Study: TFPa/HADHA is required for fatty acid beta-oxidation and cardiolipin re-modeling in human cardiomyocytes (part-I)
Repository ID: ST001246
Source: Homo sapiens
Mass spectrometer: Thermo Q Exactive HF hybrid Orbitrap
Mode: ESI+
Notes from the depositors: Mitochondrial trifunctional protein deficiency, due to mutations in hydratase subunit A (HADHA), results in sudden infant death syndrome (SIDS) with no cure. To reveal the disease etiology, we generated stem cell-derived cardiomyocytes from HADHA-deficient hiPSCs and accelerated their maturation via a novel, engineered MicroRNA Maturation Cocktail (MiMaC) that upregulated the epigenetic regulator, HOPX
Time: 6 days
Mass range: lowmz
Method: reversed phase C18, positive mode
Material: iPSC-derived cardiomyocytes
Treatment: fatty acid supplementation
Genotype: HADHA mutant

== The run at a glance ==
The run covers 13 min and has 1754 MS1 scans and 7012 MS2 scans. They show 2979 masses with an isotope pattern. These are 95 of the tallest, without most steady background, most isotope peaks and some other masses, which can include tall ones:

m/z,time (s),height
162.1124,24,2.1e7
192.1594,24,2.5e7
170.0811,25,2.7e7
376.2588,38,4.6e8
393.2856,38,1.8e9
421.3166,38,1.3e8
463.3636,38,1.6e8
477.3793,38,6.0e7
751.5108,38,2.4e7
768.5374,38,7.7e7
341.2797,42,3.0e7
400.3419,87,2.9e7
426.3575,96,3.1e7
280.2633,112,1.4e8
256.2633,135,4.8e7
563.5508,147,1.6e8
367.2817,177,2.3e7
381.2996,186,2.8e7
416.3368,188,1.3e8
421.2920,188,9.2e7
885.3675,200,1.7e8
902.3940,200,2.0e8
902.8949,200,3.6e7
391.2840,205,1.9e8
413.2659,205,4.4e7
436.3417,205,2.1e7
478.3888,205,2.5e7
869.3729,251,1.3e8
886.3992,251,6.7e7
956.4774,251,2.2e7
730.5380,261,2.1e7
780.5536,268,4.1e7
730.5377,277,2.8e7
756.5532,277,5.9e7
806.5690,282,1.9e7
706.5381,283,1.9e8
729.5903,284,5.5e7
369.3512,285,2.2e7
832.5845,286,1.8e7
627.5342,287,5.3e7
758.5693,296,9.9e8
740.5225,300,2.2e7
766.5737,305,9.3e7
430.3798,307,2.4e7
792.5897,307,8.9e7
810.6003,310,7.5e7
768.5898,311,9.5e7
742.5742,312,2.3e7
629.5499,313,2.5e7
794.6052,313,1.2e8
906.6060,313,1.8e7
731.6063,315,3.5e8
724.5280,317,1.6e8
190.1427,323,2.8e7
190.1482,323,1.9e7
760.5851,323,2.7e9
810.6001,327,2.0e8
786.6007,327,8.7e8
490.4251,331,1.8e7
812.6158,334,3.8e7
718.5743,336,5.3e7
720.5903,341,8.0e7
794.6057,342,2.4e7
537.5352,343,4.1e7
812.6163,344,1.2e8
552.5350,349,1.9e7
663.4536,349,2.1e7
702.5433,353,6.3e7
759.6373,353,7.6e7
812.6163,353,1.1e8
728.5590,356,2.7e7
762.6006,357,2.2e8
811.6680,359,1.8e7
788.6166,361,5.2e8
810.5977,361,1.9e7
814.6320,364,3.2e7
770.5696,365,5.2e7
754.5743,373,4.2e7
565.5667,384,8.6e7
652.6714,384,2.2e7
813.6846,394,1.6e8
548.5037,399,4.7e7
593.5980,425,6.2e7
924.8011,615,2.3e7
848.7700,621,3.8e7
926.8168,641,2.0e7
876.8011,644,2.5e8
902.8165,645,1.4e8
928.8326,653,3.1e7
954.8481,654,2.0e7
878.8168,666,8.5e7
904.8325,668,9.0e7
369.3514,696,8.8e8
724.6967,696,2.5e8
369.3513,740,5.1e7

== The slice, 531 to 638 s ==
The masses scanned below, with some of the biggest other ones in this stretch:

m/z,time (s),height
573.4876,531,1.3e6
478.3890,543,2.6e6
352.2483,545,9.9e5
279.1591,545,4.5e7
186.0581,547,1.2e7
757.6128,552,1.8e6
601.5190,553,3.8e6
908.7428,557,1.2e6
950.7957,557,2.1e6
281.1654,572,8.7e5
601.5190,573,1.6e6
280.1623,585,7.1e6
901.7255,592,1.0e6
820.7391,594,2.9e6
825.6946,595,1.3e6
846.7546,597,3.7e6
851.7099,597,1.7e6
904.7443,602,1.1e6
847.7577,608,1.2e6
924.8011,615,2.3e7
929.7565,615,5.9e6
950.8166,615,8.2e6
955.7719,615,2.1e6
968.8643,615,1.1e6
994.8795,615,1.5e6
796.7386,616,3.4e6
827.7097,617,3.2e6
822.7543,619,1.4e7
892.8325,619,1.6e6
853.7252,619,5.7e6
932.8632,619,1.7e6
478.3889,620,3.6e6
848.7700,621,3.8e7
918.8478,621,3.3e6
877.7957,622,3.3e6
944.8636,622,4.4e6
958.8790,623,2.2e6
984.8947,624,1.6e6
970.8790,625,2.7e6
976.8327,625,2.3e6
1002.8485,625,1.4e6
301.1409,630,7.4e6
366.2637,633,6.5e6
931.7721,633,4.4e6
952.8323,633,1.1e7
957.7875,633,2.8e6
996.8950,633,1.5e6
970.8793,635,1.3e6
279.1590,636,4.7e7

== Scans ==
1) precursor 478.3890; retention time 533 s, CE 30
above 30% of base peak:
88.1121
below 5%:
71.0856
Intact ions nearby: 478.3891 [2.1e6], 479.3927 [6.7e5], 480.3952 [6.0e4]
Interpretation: Ion formula probably C29H52NO4+. (p = 0.81).
Peaks: m/z 88.1121 C5H14N+

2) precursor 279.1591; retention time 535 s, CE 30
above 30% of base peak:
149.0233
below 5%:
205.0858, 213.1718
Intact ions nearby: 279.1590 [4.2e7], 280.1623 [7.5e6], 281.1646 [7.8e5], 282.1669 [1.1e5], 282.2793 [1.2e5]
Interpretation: Likely formula C16H22O4 ([M+H]+, ion C16H23O4+). (p = 0.77). Likely class: Benzene and substituted derivatives.
Peaks: m/z 149.0233 C8H5O3+
Chance of each structure for C16H22O4 [M+H]+: 44% Dibutyl phthalate, CCCCOC(=O)c1ccccc1C(=O)OCCCC; 5% Octyl hydrogen phthalate, CCCCCCCCOC(=O)c1ccccc1C(=O)O; 4% Diisobutyl phthalate, CC(C)COC(=O)c1ccccc1C(=O)OCC(C)C; 47% not listed

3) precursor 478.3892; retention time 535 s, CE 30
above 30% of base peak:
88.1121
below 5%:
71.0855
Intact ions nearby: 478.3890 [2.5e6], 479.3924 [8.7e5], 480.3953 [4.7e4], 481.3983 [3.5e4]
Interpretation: Ion formula probably C29H52NO4+. (p = 0.81).
Peaks: m/z 88.1121 C5H14N+

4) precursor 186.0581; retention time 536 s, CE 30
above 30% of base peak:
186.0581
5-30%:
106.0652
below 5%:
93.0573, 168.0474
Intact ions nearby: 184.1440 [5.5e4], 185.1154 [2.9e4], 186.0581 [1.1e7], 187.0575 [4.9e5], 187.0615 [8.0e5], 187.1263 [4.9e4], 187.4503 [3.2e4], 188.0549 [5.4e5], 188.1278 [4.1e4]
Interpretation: Ion formula probably C8H12NO2S+. This spectrum alone may not be enough to confirm it. (p = 0.82).
Peaks: m/z 93.0573 C6H7N+•; m/z 106.0652 C7H8N+ (loss of CH4O2S); m/z 168.0474 C8H10NOS+ (loss of H2O); m/z 186.0581 C8H12NO2S+ (precursor)

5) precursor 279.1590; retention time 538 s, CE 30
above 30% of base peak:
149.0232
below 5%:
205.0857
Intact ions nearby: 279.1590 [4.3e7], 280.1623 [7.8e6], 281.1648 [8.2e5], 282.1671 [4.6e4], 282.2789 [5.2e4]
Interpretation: [M+H]+ of C16H22O4; a weak lead is Dibutyl phthalate, CCCCOC(=O)c1ccccc1C(=O)OCCCC or something close to it. (p = 0.57). Likely class: Benzene and substituted derivatives.
Peaks: m/z 149.0232 C8H5O3+
Chance of each structure for C16H22O4 [M+H]+: 44% Dibutyl phthalate, CCCCOC(=O)c1ccccc1C(=O)OCCCC; 6% Diisobutyl phthalate, CC(C)COC(=O)c1ccccc1C(=O)OCC(C)C; 5% Octyl hydrogen phthalate, CCCCCCCCOC(=O)c1ccccc1C(=O)O; 45% not listed

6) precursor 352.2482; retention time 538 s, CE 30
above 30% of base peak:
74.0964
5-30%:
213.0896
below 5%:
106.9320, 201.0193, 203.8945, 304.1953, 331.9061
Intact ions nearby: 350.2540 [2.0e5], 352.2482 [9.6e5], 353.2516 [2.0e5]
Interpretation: Ion formula probably C20H34NO4+. (p = 0.88).
Peaks: m/z 74.0964 C4H12N+

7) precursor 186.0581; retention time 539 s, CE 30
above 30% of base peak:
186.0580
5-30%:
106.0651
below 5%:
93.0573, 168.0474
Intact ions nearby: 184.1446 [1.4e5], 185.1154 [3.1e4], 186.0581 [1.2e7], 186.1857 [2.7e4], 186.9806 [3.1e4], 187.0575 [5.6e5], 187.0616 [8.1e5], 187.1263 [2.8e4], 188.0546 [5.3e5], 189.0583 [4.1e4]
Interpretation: Ion formula probably C8H12NO2S+. This spectrum alone may not be enough to confirm it. (p = 0.82).
Peaks: m/z 93.0573 C6H7N+•; m/z 106.0651 C7H8N+ (loss of CH4O2S); m/z 168.0474 C8H10NOS+ (loss of H2O); m/z 186.0580 C8H12NO2S+ (precursor)

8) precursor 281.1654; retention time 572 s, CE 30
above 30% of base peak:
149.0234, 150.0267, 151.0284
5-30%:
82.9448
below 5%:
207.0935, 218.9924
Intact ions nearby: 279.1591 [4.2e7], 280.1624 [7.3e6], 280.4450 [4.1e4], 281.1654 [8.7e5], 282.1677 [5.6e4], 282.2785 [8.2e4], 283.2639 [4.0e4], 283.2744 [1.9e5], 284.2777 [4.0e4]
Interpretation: Ion formula probably C16H23O4+. The selected precursor is its M+2 isotope peak.

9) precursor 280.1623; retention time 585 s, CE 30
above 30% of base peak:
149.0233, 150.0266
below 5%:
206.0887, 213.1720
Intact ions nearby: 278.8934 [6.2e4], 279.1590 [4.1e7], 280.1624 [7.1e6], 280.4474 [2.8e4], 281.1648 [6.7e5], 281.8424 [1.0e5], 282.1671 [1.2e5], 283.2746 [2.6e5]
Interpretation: [M+H]+ of C16H22O4; a weak lead is Dibutyl phthalate, CCCCOC(=O)c1ccccc1C(=O)OCCCC or something close to it. (p = 0.54) Likely class: Benzene and substituted derivatives. The selected precursor is its M+1 isotope peak.

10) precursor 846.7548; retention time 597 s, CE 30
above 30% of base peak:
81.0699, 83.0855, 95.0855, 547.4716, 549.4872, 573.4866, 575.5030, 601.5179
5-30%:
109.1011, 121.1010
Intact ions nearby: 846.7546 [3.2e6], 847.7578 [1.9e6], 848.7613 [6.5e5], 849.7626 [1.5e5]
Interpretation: Level 3: TG 50:3 | C53H96O6 | [M+NH4]+. Sum composition; the individual chains are not resolved.
Peaks: m/z 81.0699 C6H9+; m/z 83.0855 C6H11+; m/z 95.0855 C7H11+; m/z 109.1011 C8H13+; m/z 121.1010 C9H13+; m/z 547.4716 C35H63O4+; m/z 549.4872 C35H65O4+; m/z 573.4866 C37H65O4+; m/z 575.5030 C37H67O4+; m/z 601.5179 C39H69O4+

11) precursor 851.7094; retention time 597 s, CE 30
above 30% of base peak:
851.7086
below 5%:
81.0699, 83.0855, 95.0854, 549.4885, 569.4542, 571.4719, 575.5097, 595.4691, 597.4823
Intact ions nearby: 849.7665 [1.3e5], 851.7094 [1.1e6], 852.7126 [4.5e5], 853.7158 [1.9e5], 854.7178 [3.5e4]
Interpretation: Comes out with scan 10, and together they fit one molecule, C53H96O6, as [M+NH4]+ there and [M+Na]+ here. That would make the ion C53H96NaO6+.
Peaks: m/z 81.0699 C6H9+; m/z 83.0855 C6H11+; m/z 95.0854 C7H11+; m/z 549.4885 C35H65O4+; m/z 569.4542 C35H62NaO4+; m/z 571.4719 C37H63O4+; m/z 595.4691 C37H64NaO4+; m/z 851.7086 C53H96NaO6+ (precursor)

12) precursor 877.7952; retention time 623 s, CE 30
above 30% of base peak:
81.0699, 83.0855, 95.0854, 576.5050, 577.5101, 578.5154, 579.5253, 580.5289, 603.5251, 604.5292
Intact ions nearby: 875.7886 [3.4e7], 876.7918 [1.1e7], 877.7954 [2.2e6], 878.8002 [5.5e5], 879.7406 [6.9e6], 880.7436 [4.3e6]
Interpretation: By mass alone: 95.0854 C7H11+, 83.0855 C6H11+, 81.0699 C6H9+. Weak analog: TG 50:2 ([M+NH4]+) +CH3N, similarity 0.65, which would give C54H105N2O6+.

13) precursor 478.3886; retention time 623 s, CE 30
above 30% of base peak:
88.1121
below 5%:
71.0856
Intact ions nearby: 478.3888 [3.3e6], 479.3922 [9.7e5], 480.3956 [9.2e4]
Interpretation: Ion formula probably C29H52NO4+. (p = 0.81).
Peaks: m/z 88.1121 C5H14N+

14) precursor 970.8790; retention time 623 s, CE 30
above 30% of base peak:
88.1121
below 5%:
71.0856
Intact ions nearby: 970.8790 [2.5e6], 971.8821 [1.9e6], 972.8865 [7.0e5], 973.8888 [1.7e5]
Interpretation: Ion formula probably C62H116NO6+. (p = 0.89). Likely class: Glycerolipids.
Peaks: m/z 71.0856 C5H11+

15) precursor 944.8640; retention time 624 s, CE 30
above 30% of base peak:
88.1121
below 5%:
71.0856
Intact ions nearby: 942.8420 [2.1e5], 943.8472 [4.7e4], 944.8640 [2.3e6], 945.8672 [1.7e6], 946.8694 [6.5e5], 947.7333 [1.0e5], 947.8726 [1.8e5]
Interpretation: Ion formula probably C60H114NO6+. (p = 0.87).
Peaks: m/z 71.0856 C5H11+

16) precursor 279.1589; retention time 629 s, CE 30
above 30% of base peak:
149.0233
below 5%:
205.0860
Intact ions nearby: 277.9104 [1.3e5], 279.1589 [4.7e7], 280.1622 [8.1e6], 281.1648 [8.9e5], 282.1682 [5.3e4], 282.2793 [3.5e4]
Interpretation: [M+H]+ of C16H22O4; a weak lead is Dibutyl phthalate, CCCCOC(=O)c1ccccc1C(=O)OCCCC or something close to it. (p = 0.57). Likely class: Benzene and substituted derivatives.
Peaks: m/z 149.0233 C8H5O3+
Chance of each structure for C16H22O4 [M+H]+: 44% Dibutyl phthalate, CCCCOC(=O)c1ccccc1C(=O)OCCCC; 6% Diisobutyl phthalate, CC(C)COC(=O)c1ccccc1C(=O)OCC(C)C; 5% Octyl hydrogen phthalate, CCCCCCCCOC(=O)c1ccccc1C(=O)O; 45% not listed

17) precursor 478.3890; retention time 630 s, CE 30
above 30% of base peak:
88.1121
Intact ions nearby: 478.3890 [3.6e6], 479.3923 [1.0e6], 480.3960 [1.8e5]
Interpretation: The ion is C29H52NO4+. (p = 0.91). Likely class: Steroids and steroid derivatives. A better scan would help confirm this.
Peaks: m/z 88.1121 C5H14N+

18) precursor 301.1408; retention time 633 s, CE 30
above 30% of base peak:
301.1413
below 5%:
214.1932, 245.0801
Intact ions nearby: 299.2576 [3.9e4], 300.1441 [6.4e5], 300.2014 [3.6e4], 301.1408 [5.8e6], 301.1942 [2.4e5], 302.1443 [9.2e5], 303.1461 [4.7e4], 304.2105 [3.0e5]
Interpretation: The ion is C16H22NaO4+. Another ion of the same compound would help confirm this.

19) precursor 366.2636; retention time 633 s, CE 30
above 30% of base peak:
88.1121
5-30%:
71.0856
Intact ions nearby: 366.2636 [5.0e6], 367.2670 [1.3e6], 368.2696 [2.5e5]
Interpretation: Ion formula probably C21H36NO4+. (p = 0.74).
Peaks: m/z 71.0856 C5H11+; m/z 88.1121 C5H14N+

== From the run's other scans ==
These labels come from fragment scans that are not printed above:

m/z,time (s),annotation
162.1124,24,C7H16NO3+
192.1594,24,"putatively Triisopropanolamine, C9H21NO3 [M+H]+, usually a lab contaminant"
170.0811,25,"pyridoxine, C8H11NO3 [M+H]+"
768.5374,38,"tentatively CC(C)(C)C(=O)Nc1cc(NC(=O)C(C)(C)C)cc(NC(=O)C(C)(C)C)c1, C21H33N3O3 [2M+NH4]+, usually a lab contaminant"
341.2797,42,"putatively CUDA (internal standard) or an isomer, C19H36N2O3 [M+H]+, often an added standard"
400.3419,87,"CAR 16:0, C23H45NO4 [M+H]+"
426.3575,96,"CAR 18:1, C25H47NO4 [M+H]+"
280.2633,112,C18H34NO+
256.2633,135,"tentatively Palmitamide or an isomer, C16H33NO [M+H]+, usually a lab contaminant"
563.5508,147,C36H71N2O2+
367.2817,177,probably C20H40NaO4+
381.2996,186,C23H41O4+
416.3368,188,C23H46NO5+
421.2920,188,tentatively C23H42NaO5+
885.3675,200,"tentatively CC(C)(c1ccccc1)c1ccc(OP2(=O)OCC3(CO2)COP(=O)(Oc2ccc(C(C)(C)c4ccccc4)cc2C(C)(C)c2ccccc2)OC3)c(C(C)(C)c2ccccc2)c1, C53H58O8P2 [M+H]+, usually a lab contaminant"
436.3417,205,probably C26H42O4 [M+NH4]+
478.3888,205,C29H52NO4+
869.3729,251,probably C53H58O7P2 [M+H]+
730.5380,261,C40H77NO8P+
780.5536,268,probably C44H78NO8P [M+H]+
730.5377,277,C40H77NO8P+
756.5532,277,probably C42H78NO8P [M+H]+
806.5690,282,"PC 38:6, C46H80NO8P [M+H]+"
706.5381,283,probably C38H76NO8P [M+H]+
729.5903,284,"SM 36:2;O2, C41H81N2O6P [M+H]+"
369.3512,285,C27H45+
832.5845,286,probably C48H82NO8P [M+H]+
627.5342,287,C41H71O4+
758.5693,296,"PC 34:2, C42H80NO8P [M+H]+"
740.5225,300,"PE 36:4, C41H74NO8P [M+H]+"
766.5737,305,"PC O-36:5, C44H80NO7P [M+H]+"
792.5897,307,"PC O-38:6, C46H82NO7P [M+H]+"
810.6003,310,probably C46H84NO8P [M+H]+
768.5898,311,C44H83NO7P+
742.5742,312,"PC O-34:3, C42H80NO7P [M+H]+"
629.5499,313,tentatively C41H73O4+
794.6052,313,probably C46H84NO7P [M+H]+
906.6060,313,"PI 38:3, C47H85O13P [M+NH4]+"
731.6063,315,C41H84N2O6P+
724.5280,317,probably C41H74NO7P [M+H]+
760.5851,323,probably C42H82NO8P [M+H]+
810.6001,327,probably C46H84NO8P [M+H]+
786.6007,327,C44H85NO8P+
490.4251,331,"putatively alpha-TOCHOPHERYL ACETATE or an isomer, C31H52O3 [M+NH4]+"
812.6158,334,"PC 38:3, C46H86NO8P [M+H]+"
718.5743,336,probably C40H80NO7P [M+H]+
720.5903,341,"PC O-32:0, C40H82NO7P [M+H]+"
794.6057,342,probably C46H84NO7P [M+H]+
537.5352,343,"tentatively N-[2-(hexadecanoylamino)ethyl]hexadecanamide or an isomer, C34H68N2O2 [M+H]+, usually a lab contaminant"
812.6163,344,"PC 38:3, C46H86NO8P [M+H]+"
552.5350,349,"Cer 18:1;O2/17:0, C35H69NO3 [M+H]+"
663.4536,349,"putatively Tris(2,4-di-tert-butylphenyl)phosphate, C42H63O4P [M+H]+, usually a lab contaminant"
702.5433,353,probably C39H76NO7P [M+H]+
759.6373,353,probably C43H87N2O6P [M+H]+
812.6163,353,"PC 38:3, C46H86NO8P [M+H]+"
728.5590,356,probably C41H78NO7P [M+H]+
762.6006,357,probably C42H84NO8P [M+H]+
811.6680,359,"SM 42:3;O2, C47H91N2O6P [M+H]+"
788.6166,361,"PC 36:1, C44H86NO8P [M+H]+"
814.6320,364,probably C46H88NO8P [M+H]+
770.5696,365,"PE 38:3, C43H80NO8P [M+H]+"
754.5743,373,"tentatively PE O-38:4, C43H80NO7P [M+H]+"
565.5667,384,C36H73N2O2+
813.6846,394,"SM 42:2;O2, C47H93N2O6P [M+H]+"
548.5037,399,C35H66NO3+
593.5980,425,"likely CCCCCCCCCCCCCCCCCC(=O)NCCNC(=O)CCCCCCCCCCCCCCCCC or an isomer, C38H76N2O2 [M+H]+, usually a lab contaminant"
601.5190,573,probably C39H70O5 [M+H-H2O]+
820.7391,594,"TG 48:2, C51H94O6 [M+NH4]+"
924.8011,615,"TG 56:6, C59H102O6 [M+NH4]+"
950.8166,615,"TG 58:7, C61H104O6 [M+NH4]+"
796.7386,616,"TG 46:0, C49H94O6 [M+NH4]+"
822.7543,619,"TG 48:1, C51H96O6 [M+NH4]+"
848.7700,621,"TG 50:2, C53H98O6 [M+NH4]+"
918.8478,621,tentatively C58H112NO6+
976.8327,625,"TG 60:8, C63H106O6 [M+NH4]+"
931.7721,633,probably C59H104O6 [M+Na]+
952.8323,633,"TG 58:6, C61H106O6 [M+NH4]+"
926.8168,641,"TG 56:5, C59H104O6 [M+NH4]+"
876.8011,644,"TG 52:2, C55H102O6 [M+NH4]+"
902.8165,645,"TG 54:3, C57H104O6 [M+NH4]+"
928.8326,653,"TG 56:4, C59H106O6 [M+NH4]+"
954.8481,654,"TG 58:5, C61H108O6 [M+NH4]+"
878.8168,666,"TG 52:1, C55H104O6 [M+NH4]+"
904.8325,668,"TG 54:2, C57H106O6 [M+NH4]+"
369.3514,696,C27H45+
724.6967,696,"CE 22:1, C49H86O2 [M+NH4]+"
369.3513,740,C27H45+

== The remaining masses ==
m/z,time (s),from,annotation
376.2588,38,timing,"probably [M+H]+ of the molecule that gives 768.5374 (C21H33N3O3), usually a lab contaminant"
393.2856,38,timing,"probably [M+NH4]+ of the molecule that gives 768.5374 (C21H33N3O3), usually a lab contaminant"
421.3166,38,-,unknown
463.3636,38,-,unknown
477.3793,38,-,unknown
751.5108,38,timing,"probably [2M+H]+ of the molecule that gives 768.5374 (C21H33N3O3), usually a lab contaminant"
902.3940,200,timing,"probably [M+NH4]+ of the molecule that gives 885.3675 (C53H58O8P2), usually a lab contaminant"
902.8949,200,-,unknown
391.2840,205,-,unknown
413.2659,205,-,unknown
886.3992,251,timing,probably [M+NH4]+ of the molecule that gives 869.3729 (C53H58O7P2)
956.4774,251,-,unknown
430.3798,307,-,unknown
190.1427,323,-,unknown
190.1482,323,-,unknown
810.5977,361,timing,probably [M+Na]+ of the molecule that gives 788.6166 (PC 36:1)
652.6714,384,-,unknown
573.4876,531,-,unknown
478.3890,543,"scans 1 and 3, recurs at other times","tentatively C29H52NO4+ (perhaps background, or a peak's tail)"
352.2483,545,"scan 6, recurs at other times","tentatively C20H34NO4+ (perhaps background, or a peak's tail)"
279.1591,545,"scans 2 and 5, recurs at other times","tentatively Dibutyl phthalate or an isomer, C16H22O4 [M+H]+, usually a lab contaminant (perhaps background, or a peak's tail)"
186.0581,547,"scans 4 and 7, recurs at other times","tentatively C8H12NO2S+ (perhaps background, or a peak's tail)"
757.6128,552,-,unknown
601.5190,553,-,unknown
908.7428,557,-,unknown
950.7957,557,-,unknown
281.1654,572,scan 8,perhaps an isotope peak of C16H23O4+
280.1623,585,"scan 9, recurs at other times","perhaps an isotope peak of C16H23O4+ (perhaps background, or a peak's tail)"
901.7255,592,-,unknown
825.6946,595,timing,probably [M+Na]+ of the molecule that gives 820.7391 (TG 48:2)
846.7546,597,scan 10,"TG 50:3, C53H96O6 [M+NH4]+"
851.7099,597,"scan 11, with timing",probably [M+Na]+ of the molecule that gives 846.7546 (TG 50:3)
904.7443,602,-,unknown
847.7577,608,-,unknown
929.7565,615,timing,probably [M+Na]+ of the molecule that gives 924.8011 (TG 56:6)
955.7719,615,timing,probably [M+Na]+ of the molecule that gives 950.8166 (TG 58:7)
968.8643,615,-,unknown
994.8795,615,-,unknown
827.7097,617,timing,probably [M+Na]+ of the molecule that gives 822.7543 (TG 48:1)
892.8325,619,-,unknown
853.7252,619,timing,probably [M+Na]+ of the molecule that gives 848.7700 (TG 50:2)
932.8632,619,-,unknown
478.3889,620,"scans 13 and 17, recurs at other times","tentatively C29H52NO4+ (perhaps background, or a peak's tail)"
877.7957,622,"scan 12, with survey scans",probably an isotope peak of 874.7856
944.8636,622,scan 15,tentatively C60H114NO6+
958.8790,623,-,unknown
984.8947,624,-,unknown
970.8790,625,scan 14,tentatively C62H116NO6+
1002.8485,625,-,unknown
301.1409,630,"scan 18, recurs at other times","probably C16H22NaO4+ (perhaps background, or a peak's tail)"
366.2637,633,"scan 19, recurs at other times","tentatively C21H36NO4+ (perhaps background, or a peak's tail)"
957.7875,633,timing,probably [M+Na]+ of the molecule that gives 952.8323 (TG 58:6)
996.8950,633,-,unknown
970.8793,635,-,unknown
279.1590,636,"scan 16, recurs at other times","tentatively Dibutyl phthalate or an isomer, C16H22O4 [M+H]+, usually a lab contaminant (perhaps background, or a peak's tail)"

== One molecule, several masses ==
- At 38 s, 4 masses probably come from one molecule, tentatively CC(C)(C)C(=O)Nc1cc(NC(=O)C(C)(C)C)cc(NC(=O)C(C)(C)C)c1 (C21H33N3O3), usually a lab contaminant: 768.5374 [2M+NH4]+, 376.2588 [M+H]+, 393.2856 [M+NH4]+ and 751.5108 [2M+H]+.
- At 200 s, 2 masses probably come from one molecule, tentatively CC(C)(c1ccccc1)c1ccc(OP2(=O)OCC3(CO2)COP(=O)(Oc2ccc(C(C)(C)c4ccccc4)cc2C(C)(C)c2ccccc2)OC3)c(C(C)(C)c2ccccc2)c1 (C53H58O8P2), usually a lab contaminant: 885.3675 [M+H]+ and 902.3940 [M+NH4]+.
- At 251 s, 2 masses probably come from one molecule, C53H58O7P2: 869.3729 [M+H]+ and 886.3992 [M+NH4]+.
- At 361 s, 2 masses probably come from one molecule, PC 36:1 (C44H86NO8P): 788.6166 [M+H]+ and 810.5977 [M+Na]+.
- At 594 s, 2 masses probably come from one molecule, TG 48:2 (C51H94O6): 820.7391 [M+NH4]+ and 825.6946 [M+Na]+.
- At 597 s, 2 masses probably come from one molecule, TG 50:3 (C53H96O6): 846.7546 [M+NH4]+ and 851.7099 [M+Na]+.
- At 615 s, 2 masses probably come from one molecule, TG 56:6 (C59H102O6): 924.8011 [M+NH4]+ and 929.7565 [M+Na]+.
- At 615 s, 2 masses probably come from one molecule, TG 58:7 (C61H104O6): 950.8166 [M+NH4]+ and 955.7719 [M+Na]+.
- At 619 s, 2 masses probably come from one molecule, TG 48:1 (C51H96O6): 822.7543 [M+NH4]+ and 827.7097 [M+Na]+.
- At 621 s, 2 masses probably come from one molecule, TG 50:2 (C53H98O6): 848.7700 [M+NH4]+ and 853.7252 [M+Na]+.
- At 633 s, 2 masses probably come from one molecule, TG 58:6 (C61H106O6): 952.8323 [M+NH4]+ and 957.7875 [M+Na]+.